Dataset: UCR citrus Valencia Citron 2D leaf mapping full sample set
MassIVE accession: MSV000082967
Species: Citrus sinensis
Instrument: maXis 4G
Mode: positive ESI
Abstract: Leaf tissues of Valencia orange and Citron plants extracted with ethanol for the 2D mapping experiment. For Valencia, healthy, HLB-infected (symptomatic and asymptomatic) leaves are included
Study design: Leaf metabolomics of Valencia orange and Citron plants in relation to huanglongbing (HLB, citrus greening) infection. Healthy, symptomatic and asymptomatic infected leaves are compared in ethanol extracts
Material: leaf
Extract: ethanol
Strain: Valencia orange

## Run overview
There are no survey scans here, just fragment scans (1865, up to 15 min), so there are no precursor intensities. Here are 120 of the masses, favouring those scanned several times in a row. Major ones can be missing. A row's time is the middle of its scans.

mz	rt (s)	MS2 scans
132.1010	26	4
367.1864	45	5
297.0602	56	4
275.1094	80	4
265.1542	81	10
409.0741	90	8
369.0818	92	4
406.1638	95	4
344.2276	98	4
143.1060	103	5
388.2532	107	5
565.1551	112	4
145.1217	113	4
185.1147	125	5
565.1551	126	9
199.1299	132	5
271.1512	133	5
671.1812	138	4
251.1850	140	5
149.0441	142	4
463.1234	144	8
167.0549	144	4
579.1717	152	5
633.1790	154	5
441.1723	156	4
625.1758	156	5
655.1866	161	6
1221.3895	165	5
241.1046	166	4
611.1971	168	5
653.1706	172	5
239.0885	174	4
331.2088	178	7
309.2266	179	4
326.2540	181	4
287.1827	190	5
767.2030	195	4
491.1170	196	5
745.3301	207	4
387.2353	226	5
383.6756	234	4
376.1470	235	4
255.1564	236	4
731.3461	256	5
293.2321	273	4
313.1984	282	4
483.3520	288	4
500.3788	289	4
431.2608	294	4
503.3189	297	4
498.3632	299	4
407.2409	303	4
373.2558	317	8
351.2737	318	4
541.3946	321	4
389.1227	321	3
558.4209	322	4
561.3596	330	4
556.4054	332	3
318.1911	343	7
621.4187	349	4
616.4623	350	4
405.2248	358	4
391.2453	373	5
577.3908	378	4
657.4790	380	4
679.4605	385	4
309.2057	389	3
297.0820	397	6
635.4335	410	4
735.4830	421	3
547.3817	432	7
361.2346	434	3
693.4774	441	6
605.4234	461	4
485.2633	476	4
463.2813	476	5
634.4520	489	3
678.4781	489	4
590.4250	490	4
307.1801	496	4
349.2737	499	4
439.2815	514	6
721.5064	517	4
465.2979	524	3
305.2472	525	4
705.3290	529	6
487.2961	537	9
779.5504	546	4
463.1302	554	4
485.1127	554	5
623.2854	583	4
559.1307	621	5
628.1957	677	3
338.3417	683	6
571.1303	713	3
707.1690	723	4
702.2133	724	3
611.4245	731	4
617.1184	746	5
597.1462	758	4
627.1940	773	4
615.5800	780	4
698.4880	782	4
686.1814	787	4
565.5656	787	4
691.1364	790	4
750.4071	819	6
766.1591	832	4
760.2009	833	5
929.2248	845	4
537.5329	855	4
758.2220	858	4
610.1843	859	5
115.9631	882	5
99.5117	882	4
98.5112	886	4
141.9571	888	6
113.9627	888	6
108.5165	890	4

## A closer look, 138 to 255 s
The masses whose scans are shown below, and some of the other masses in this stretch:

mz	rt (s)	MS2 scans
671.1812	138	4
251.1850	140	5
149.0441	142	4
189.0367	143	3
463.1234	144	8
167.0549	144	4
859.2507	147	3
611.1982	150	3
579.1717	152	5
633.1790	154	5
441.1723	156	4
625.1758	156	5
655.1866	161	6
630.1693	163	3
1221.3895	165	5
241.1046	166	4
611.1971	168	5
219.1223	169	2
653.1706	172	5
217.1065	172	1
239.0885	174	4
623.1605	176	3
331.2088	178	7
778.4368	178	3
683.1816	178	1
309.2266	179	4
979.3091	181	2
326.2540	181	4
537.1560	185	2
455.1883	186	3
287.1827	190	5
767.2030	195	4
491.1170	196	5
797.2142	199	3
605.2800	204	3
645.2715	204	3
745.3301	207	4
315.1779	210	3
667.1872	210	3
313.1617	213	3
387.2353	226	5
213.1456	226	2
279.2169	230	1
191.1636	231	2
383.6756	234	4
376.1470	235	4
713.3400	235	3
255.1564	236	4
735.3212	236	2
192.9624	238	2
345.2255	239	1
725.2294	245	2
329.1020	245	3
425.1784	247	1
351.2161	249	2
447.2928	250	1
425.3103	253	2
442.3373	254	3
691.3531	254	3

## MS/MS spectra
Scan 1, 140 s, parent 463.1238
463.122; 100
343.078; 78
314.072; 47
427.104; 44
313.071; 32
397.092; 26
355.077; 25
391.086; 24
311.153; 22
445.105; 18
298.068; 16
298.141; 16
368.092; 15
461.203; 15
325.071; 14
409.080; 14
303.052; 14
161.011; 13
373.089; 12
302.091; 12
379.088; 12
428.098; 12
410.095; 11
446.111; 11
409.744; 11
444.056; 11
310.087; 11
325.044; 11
Ion formula C22H23O11+; adduct and structure open.

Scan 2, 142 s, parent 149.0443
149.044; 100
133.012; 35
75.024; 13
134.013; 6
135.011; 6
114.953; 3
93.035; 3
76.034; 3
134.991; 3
Best ion formula, uncertain: C5H9O5+. A better scan would help confirm this.
Assigned peaks: m/z 149.044 C5H9O5+ precursor; m/z 133.012 C4H5O5+

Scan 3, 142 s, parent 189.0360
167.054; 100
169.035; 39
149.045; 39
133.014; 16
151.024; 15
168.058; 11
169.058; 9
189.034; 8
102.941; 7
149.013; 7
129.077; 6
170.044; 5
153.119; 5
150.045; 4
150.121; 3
Reads as siloxane background ion.

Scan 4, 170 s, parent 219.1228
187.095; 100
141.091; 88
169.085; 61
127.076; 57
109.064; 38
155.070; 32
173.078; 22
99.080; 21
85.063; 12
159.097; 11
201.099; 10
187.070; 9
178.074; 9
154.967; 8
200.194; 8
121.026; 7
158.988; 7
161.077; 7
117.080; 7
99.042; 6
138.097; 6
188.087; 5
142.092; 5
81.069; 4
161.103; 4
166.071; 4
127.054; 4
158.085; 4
Likely formula C10H18O5 ([M+H]+, ion C10H19O5+).
Assigned peaks: m/z 187.095 C9H15O4+; m/z 169.085 C9H13O3+; m/z 155.070 C8H11O3+; m/z 141.091 C8H13O2+; m/z 127.076 C7H11O2+; m/z 109.064 C7H9O+; m/z 99.080 C6H11O+; m/z 81.069 C6H9+

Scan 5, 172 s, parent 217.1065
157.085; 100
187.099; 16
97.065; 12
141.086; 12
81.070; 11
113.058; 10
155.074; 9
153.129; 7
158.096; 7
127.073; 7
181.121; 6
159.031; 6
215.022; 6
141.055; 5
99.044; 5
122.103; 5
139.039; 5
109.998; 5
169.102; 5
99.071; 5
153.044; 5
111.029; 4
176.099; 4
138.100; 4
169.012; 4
Ion formula C10H17O5+; adduct and structure open. This ion alone may not settle the call.
Assigned peaks: m/z 157.085 C8H13O3+; m/z 141.055 C7H9O3+; m/z 139.039 C7H7O3+; m/z 111.029 C2H7O5+; m/z 99.044 C5H7O2+; m/z 97.065 C6H9O+; m/z 81.070 C6H9+

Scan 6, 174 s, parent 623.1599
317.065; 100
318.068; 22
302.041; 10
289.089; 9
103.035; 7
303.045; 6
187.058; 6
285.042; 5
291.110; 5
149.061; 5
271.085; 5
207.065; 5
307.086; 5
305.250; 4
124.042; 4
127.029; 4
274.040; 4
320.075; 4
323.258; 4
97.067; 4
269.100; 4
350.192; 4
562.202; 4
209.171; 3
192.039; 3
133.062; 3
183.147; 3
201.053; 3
Likely formula C28H30O16 ([M+H]+, ion C28H31O16+).
Ranked candidates for C28H30O16 [M+H]+: 44% COc1cc(-c2oc3cc(O)cc(O)c3c(=O)c2OC2OC(COC(=O)CC(C)(O)CC(=O)O)C(O)C(O)C2O)ccc1O; 56% none of these
Assigned peaks: m/z 317.065 C16H13O7+; m/z 307.086 C8H19O12+; m/z 289.089 C12H17O8+; m/z 207.065 C11H11O4+

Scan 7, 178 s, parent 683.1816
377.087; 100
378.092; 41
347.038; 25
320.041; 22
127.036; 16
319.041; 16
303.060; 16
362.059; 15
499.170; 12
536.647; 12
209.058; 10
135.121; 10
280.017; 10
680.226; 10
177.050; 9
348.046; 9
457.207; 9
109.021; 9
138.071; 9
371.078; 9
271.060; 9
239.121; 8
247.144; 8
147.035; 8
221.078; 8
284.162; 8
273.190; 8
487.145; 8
Ion formula C30H35O18+; adduct and structure open.
Assigned peaks: m/z 377.087 C18H17O9+; m/z 371.078 C19H15O8+; m/z 347.038 C16H11O9+; m/z 319.041 C15H11O8+; m/z 271.060 C15H11O5+; m/z 221.078 C12H13O4+; m/z 209.058 C14H9O2+

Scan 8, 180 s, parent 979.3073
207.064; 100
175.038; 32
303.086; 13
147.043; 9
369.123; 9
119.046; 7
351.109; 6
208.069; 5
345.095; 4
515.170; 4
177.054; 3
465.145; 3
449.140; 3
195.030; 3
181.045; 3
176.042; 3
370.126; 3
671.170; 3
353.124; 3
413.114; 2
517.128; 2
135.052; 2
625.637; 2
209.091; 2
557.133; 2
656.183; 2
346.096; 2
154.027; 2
Likely formula C45H54O24 ([M+H]+, ion C45H55O24+).
Assigned peaks: m/z 351.109 C17H19O8+; m/z 303.086 C16H15O6+; m/z 207.064 C11H11O4+; m/z 175.038 C10H7O3+; m/z 147.043 C9H7O2+

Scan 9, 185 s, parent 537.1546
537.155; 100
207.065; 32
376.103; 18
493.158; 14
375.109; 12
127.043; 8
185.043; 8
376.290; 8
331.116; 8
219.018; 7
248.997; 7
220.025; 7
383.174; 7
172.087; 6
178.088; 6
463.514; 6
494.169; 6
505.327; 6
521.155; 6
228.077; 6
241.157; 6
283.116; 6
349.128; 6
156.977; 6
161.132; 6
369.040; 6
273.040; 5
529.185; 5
Best ion formula, uncertain: C23H30NaO13+. This ion alone may not settle the call.

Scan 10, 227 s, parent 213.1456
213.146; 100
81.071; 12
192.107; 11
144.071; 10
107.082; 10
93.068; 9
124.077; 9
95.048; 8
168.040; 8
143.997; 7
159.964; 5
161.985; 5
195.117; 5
Best ion formula, uncertain: C10H22NaO3+. This ion alone may not settle the call.

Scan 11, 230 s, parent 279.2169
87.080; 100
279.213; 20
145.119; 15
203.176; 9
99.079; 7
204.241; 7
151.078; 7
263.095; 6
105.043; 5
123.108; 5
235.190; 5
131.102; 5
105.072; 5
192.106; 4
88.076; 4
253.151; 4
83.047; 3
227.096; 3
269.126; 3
Formula candidates: C14H31O5+, score 0.18.

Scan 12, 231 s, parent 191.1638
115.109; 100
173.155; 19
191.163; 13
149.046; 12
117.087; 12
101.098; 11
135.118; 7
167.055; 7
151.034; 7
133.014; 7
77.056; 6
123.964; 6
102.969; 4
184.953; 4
Ion formula C10H23O3+; adduct and structure open. A better scan would help confirm this. Some main peaks are unassigned, so the spectrum may be mixed.

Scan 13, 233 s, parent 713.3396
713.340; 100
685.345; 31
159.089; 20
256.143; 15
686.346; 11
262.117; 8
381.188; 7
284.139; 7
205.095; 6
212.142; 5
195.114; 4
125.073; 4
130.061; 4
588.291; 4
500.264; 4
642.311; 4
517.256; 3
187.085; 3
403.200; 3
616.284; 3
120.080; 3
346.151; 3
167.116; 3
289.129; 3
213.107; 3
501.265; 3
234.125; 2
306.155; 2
Likely formula C37H44N8O7 ([M+H]+, ion C37H45N8O7+). Likely class: Carboxylic acids and derivatives.
Ranked candidates for C37H44N8O7 [M+H]+: 21% CC1NC(=O)CNC(=O)CNC(=O)C(Cc2ccccc2)NC(=O)C(Cc2c[nH]c3ccccc23)NC(=O)C2CCCN2C(=O)C2CCCN2C1=O (in silico); 79% none of these
Assigned peaks: m/z 713.340 C37H45N8O7+ precursor; m/z 685.345 C36H45N8O6+; m/z 616.284 C32H38N7O6+; m/z 346.151 C16H20N5O4+; m/z 284.139 C16H18N3O2+; m/z 262.117 C13H16N3O3+; m/z 256.143 C15H18N3O+; m/z 213.107 C6H17N2O6+; m/z 212.142 C15H18N+; m/z 195.114 C10H15N2O2+; m/z 187.085 C11H11N2O+; m/z 130.061 C4H8N3O2+; m/z 120.080 C8H10N+

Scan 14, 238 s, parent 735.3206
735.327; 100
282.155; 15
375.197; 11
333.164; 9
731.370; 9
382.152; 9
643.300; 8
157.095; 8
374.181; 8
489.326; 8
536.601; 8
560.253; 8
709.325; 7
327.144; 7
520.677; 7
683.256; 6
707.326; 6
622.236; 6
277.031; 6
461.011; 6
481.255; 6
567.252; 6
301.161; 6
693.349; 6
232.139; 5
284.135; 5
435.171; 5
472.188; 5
Elutes with scan 13, and the two masses fit one molecule, C37H44N8O7, as [M+H]+ there and [M+Na]+ here. The ion is then C37H44N8NaO7+.
Assigned peaks: m/z 735.327 C37H44N8NaO7+ precursor; m/z 707.326 C36H44N8NaO6+

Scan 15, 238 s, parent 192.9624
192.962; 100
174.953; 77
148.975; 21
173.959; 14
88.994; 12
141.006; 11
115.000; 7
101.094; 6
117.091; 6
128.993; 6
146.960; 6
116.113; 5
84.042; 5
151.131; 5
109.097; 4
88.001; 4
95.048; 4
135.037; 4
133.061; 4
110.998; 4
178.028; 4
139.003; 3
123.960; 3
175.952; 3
Reads as inorganic or metal-containing ion. A better scan would help confirm this.

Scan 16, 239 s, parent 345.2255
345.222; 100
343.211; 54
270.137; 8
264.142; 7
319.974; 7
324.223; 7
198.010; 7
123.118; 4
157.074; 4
Best ion formula, uncertain: C16H34NaO6+. This ion alone may not settle the call.

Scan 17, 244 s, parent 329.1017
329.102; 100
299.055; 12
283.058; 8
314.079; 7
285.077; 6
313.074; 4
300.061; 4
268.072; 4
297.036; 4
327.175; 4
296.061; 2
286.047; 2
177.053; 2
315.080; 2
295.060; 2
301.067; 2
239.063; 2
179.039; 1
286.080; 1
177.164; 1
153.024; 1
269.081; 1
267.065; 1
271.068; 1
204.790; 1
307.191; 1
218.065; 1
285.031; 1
Likely formula C18H16O6 ([M+H]+, ion C18H17O6+). Likely class: Flavonoids.
Ranked candidates for C18H16O6 [M+H]+: 7% 6-hydroxy-2-(2,3,4-trimethoxyphenyl)chromen-4-one, COc1ccc(-c2cc(=O)c3cc(O)ccc3o2)c(OC)c1OC; 7% 4'-Hydroxy-5,6,7-trimethoxyflavone, COc1cc2oc(-c3ccc(O)cc3)cc(=O)c2c(OC)c1OC; 6% 7-hydroxy-2-(2,3,4-trimethoxyphenyl)chromen-4-one, COc1ccc(-c2cc(=O)c3ccc(O)cc3o2)c(OC)c1OC; 5% 5-hydroxy-2-(2,3,4-trimethoxyphenyl)chromen-4-one, COc1ccc(-c2cc(=O)c3c(O)cccc3o2)c(OC)c1OC; 75% none of these
Assigned peaks: m/z 329.102 C18H17O6+ precursor; m/z 299.055 C16H11O6+; m/z 295.060 C17H11O5+; m/z 285.077 C16H13O5+; m/z 283.058 C16H11O5+; m/z 269.081 C16H13O4+; m/z 267.065 C16H11O4+; m/z 177.053 C10H9O3+

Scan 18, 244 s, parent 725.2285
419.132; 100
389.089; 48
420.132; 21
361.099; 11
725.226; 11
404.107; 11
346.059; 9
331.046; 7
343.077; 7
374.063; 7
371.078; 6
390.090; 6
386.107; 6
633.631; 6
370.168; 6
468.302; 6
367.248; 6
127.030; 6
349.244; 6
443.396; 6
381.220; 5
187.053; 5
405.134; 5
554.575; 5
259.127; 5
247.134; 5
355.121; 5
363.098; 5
Likely formula C33H40O18 ([M+H]+, ion C33H41O18+).
Ranked candidates for C33H40O18 [M+H]+: 21% Natsudaidain 3-(4-O-3-hydroxy-3-methylglutaroylglucoside), COc1ccc(-c2oc3c(OC)c(OC)c(OC)c(OC)c3c(=O)c2OC2OC(CO)C(OC(=O)CC(C)(O)CC(=O)O)C(O)C2O)cc1OC; 5% COc1ccc(-c2oc3c(OC)c(OC)c(OC)c(OC)c3c(=O)c2OC2OC(COC(=O)CC(C)(O)CC(=O)O)C(O)C(O)C2O)cc1OC; 74% none of these
Assigned peaks: m/z 725.226 C33H41O18+ precursor; m/z 419.132 C21H23O9+; m/z 405.134 C24H21O6+; m/z 381.220 C28H29O+; m/z 371.078 C19H15O8+; m/z 367.248 C21H35O5+; m/z 363.098 C25H15O3+; m/z 355.121 C13H23O11+; m/z 331.046 C16H11O8+; m/z 247.134 C15H19O3+

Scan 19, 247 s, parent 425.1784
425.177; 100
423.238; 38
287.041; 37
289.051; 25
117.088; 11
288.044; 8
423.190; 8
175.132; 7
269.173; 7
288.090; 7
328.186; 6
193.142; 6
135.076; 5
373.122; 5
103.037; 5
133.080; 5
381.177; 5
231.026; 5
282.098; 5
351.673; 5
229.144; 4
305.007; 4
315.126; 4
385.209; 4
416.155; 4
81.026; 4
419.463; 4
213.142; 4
Best ion formula, uncertain: C19H30NaO9+.

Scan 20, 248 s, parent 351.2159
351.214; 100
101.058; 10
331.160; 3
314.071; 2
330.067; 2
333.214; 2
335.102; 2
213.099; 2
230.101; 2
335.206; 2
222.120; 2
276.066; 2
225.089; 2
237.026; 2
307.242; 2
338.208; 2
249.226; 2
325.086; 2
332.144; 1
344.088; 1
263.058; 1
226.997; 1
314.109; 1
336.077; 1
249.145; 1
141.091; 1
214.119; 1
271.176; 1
Best ion formula, uncertain: C20H31O5+.

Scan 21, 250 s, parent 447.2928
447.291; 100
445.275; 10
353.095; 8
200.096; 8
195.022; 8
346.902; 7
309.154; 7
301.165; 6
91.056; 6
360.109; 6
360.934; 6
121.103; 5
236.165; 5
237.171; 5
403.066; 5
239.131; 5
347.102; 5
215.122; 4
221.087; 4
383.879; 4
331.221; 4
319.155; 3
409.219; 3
Best ion formula, uncertain: C21H44NaO8+. This ion alone may not settle the call.

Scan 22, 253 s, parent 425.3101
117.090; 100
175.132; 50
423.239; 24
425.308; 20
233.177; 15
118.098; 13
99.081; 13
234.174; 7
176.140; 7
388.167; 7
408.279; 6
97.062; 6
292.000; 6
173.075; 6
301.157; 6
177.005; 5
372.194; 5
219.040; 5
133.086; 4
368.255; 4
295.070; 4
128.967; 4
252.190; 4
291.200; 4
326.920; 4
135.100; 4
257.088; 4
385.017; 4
[M+H]+ of C21H44O8, probably PPG (7), CC(O)COC(C)COC(C)COC(C)COC(C)COC(C)COC(C)CO. Likely class: Organooxygen compounds.
Ranked candidates for C21H44O8 [M+H]+: 82% PPG (7), CC(O)COC(C)COC(C)COC(C)COC(C)COC(C)COC(C)CO; 6% CC(O)COCC(C)OCC(C)OCC(C)OCC(C)OCC(C)OCC(C)O; 12% none of these
Assigned peaks: m/z 425.308 C21H45O8+ precursor; m/z 175.132 C9H19O3+; m/z 133.086 C6H13O3+; m/z 117.090 C6H13O2+; m/z 99.081 C6H11O+

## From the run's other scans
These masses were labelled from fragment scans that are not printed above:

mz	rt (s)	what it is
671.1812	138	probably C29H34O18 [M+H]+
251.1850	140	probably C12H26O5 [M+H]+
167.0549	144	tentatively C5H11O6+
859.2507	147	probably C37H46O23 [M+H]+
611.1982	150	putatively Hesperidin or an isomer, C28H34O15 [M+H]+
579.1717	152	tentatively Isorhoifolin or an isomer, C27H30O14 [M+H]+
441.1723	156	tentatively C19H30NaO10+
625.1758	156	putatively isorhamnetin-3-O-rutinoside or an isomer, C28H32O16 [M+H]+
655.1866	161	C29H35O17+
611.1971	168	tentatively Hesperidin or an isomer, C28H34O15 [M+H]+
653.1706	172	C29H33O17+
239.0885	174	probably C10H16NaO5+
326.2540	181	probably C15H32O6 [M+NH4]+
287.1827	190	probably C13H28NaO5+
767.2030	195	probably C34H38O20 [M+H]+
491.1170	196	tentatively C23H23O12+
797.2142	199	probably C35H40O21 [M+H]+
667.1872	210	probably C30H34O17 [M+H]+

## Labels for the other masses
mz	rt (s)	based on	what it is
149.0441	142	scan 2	tentatively C5H9O5+
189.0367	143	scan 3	probably a siloxane background ion
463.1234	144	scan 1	probably C22H23O11+
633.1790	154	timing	probably [M+Na]+ of the molecule that gives 611.1982 (putatively Hesperidin or an isomer)
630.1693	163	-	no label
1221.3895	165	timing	probably [2M+H]+ of the molecule that gives 611.1971 (tentatively Hesperidin or an isomer)
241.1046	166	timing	probably [M+Na]+ of the molecule that gives 219.1223 (C10H18O5)
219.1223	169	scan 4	probably C10H18O5 [M+H]+
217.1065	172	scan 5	probably C10H17O5+
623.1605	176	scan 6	probably C28H30O16 [M+H]+
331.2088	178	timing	probably [M+Na]+ of the molecule that gives 326.2540 (C15H32O6)
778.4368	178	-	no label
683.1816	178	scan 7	C30H35O18+
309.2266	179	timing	probably [M+H]+ of the molecule that gives 326.2540 (C15H32O6)
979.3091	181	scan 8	probably C45H54O24 [M+H]+
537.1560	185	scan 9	tentatively C23H30NaO13+
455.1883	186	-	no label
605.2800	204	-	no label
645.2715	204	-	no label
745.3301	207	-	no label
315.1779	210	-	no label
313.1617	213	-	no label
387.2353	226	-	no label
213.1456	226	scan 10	tentatively C10H22NaO3+
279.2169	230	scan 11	no label
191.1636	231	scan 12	probably C10H23O3+ (the spectrum may be mixed)
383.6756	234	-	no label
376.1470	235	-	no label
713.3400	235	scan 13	probably C37H44N8O7 [M+H]+
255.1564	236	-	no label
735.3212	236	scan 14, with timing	probably [M+Na]+ of the molecule that gives 713.3400 (C37H44N8O7)
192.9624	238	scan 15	probably an inorganic or metal-containing ion
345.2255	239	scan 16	tentatively C16H34NaO6+
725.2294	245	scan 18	probably C33H40O18 [M+H]+
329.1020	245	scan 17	probably C18H16O6 [M+H]+
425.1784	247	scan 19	tentatively C19H30NaO9+
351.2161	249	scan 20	tentatively C20H31O5+
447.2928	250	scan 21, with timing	probably [M+Na]+ of the molecule that gives 425.3103 (likely PPG (7)), usually a lab contaminant
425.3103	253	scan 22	likely PPG (7), C21H44O8 [M+H]+, usually a lab contaminant
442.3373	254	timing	probably [M+NH4]+ of the molecule that gives 425.3103 (likely PPG (7)), usually a lab contaminant
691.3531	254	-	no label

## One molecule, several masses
- At 150 s, 2 masses probably come from one molecule, putatively Hesperidin or an isomer (C28H34O15): 611.1982 [M+H]+ and 633.1790 [M+Na]+.
- At 168 s, 2 masses probably come from one molecule, tentatively Hesperidin or an isomer (C28H34O15): 611.1971 [M+H]+ and 1221.3895 [2M+H]+.
- At 169 s, 2 masses probably come from one molecule, C10H18O5: 219.1223 [M+H]+ and 241.1046 [M+Na]+.
- At 181 s, 3 masses probably come from one molecule, C15H32O6: 326.2540 [M+NH4]+, 309.2266 [M+H]+ and 331.2088 [M+Na]+.
- At 235 s, 2 masses probably come from one molecule, C37H44N8O7: 713.3400 [M+H]+ and 735.3212 [M+Na]+.
- At 253 s, 3 masses probably come from one molecule, likely PPG (7) (C21H44O8), usually a lab contaminant: 425.3103 [M+H]+, 447.2928 [M+Na]+ and 442.3373 [M+NH4]+.